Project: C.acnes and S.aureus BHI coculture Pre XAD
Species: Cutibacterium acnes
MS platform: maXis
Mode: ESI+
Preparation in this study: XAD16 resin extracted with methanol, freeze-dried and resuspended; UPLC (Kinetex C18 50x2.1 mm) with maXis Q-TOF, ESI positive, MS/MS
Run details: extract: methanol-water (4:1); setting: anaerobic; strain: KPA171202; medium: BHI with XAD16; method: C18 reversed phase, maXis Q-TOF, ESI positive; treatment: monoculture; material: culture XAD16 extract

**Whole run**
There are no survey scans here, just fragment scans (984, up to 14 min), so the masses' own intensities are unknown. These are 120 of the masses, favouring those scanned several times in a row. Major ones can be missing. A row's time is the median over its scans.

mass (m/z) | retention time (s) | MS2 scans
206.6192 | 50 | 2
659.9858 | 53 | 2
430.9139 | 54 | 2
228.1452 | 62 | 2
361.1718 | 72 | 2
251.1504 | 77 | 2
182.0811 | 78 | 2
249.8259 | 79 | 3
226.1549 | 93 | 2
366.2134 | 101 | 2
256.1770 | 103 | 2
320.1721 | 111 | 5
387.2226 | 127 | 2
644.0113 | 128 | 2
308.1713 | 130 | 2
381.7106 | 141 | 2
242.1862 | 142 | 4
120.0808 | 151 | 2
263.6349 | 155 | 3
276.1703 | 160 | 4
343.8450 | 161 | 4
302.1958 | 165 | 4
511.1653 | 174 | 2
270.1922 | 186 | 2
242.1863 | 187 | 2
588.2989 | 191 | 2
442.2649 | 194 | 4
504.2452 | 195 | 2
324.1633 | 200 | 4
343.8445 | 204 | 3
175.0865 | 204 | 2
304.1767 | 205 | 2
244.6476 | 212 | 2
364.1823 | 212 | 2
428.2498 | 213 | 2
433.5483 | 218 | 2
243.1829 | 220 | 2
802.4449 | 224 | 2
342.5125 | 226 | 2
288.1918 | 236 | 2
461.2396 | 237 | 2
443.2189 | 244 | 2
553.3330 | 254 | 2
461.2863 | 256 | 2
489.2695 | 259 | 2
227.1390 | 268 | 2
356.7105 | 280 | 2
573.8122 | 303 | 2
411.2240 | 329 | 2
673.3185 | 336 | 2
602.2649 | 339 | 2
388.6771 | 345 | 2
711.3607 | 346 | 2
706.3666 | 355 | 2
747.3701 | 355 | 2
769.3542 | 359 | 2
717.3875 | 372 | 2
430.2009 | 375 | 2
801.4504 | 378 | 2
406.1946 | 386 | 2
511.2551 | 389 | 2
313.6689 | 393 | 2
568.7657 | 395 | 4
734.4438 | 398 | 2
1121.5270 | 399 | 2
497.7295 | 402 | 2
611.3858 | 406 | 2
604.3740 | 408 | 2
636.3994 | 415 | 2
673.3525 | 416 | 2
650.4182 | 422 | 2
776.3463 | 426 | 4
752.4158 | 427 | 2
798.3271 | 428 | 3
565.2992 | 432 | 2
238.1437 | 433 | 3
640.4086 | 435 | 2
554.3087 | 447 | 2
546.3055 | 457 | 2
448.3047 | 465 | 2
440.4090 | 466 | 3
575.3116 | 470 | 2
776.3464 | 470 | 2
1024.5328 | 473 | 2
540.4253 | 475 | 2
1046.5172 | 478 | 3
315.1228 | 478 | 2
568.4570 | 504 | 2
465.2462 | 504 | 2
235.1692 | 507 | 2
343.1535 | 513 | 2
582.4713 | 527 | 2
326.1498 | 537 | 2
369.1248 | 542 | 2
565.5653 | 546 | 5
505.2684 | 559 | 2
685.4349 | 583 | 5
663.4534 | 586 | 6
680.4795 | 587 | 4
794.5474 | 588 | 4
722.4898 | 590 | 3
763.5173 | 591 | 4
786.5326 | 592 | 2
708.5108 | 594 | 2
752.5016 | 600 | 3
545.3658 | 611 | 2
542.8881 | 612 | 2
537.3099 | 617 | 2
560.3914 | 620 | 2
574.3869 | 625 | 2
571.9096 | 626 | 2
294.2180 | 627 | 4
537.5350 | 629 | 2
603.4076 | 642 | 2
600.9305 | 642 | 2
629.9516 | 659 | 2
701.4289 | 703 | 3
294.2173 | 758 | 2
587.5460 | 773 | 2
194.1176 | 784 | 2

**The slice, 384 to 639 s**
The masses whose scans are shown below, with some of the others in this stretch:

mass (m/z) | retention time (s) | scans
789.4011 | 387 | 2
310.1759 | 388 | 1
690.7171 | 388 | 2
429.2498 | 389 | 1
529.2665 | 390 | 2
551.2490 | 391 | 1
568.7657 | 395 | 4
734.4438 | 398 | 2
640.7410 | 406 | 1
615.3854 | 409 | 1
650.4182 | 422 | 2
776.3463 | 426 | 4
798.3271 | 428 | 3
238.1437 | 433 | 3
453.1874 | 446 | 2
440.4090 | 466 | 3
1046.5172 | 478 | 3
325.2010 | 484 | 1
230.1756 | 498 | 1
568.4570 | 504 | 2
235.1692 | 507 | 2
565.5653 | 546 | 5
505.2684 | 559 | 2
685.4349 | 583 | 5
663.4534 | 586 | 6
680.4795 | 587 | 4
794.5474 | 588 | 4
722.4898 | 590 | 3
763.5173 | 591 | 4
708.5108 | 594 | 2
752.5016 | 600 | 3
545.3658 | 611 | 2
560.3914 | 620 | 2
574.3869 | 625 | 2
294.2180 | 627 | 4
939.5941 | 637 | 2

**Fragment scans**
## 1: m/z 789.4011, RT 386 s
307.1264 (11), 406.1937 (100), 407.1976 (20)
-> Ion formula probably C36H58N6NaO12+. Estimated probability 0.51.
Peaks: 307.1264 C13H20N2NaO5+

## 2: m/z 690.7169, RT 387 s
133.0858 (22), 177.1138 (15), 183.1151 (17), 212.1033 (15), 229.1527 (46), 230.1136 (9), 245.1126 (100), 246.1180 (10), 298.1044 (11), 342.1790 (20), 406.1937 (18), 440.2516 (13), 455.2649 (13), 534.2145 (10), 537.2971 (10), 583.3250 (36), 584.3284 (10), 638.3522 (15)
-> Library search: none. No confident formula. Low-mass fragments fit 133.0858 C6H13O3+.

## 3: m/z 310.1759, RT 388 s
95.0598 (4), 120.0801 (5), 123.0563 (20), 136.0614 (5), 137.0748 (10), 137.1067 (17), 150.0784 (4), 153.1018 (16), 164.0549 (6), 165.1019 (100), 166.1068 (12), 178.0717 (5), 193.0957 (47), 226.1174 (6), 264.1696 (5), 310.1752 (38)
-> Likely formula C15H23N3O4 ([M+H]+, ion C15H24N3O4+). Estimated probability 0.83. Class: Carboxylic acids and derivatives.
Peaks: 310.1752 C15H24N3O4+ precursor; 264.1696 C14H22N3O2+ loss of CH2O2; 165.1019 C9H13N2O+; 153.1018 C8H13N2O+; 137.1067 C8H13N2+; 120.0801 C8H10N+; 95.0598 C5H7N2+

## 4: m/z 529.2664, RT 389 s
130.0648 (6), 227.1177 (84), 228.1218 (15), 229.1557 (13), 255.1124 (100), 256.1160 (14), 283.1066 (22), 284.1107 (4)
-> Ion formula probably C27H37N4O7+. Another ion of the same compound would help confirm this. Estimated probability 0.62.
Peaks: 283.1066 C16H15N2O3+; 255.1124 C15H15N2O2+; 227.1177 C14H15N2O+; 130.0648 C9H8N+

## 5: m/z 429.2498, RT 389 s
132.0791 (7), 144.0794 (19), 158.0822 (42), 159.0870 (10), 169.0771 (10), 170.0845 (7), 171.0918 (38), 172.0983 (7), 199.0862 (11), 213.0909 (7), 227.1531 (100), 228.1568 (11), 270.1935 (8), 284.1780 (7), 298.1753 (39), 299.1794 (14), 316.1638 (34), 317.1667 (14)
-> Ion formula probably C23H33N4O4+. A better scan would help confirm this.

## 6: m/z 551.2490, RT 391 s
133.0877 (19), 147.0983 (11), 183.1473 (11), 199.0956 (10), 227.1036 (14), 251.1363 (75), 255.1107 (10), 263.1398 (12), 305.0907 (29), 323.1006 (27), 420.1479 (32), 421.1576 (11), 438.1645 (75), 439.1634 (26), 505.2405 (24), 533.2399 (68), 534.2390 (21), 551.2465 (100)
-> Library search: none. No confident formula. Neutral losses: H2O to 533.2399.

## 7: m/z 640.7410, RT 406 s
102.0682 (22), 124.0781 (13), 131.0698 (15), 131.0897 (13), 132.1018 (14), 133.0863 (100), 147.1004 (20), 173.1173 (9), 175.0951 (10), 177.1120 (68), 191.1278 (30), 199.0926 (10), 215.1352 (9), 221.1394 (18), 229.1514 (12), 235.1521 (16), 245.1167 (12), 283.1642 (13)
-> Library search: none. No confident formula. Low-mass fragments fit 173.1173 C9H17O3+, 133.0863 C6H13O3+, 132.1018 C6H14NO2+.

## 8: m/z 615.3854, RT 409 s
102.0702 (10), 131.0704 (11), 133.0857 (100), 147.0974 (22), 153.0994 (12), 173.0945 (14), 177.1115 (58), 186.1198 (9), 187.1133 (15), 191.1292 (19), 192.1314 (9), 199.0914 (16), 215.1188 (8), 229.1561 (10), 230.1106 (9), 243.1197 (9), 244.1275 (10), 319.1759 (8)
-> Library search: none. No confident formula. Low-mass fragments fit 133.0857 C6H13O3+, 131.0704 C6H11O3+.

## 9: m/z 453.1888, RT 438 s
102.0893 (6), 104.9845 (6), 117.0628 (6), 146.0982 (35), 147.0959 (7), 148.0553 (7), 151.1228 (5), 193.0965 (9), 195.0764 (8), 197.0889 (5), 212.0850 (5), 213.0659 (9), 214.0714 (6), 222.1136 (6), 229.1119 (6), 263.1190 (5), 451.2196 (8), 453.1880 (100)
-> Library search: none. No confident formula. Low-mass fragments fit 151.1228 C9H15N2+.

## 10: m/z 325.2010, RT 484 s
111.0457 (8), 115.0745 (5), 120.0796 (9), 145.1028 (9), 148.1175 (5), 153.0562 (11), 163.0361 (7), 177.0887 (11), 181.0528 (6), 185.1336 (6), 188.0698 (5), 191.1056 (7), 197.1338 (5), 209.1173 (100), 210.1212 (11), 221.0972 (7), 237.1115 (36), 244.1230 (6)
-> Likely formula C18H28O5 ([M+H]+, ion C18H29O5+). A better scan would help confirm this. Estimated probability 0.78.
Peaks: 237.1115 C13H17O4+ loss of C5H12O; 209.1173 C12H17O3+; 191.1056 C12H15O2+; 115.0745 C6H11O2+

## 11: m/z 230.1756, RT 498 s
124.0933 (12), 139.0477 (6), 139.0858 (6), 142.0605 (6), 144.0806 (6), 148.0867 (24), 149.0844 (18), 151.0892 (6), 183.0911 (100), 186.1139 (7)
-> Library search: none. No confident formula.

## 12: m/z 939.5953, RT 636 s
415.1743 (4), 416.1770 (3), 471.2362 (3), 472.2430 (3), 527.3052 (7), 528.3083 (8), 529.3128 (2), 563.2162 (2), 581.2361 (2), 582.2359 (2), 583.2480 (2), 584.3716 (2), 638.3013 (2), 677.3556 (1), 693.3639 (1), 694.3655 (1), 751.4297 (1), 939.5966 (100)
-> Ion formula probably C56H84NaO10+.

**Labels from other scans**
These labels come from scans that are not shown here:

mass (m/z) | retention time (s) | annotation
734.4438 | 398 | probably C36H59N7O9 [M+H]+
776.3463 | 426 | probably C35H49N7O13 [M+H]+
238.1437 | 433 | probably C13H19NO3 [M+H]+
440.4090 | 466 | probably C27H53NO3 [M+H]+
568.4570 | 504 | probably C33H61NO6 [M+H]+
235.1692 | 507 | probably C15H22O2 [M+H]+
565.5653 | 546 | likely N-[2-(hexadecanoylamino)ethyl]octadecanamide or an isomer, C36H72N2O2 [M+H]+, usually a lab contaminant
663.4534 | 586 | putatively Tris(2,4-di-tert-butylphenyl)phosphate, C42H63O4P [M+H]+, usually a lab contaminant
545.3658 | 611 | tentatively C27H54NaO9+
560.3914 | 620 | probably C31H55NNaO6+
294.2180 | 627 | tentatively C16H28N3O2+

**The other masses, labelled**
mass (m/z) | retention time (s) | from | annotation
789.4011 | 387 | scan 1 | tentatively C36H58N6NaO12+
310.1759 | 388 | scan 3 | probably C15H23N3O4 [M+H]+
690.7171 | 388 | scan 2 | unassigned
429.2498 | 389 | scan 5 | tentatively C23H33N4O4+
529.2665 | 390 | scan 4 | tentatively C27H37N4O7+
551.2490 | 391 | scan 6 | unassigned
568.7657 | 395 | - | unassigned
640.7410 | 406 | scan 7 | unassigned
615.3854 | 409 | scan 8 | unassigned
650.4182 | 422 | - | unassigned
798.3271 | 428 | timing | probably [M+Na]+ of the molecule that gives 776.3463 (C35H49N7O13)
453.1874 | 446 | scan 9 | unassigned
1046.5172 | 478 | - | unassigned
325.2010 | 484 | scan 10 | probably C18H28O5 [M+H]+
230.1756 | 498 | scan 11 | unassigned
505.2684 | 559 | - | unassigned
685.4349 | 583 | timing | probably [M+Na]+ of the molecule that gives 663.4534 (putatively Tris(2,4-di-tert-butylphenyl)phosphate), usually a lab contaminant
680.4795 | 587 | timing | probably [M+NH4]+ of the molecule that gives 663.4534 (putatively Tris(2,4-di-tert-butylphenyl)phosphate), usually a lab contaminant
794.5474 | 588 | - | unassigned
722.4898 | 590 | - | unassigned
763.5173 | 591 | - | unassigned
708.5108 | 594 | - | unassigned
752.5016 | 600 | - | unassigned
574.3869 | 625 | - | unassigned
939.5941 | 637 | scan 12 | tentatively C56H84NaO10+

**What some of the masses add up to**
- At 426 s, 2 masses probably come from one molecule, C35H49N7O13: 776.3463 [M+H]+ and 798.3271 [M+Na]+.
- At 586 s, 3 masses probably come from one molecule, putatively Tris(2,4-di-tert-butylphenyl)phosphate (C42H63O4P), usually a lab contaminant: 663.4534 [M+H]+, 685.4349 [M+Na]+ and 680.4795 [M+NH4]+.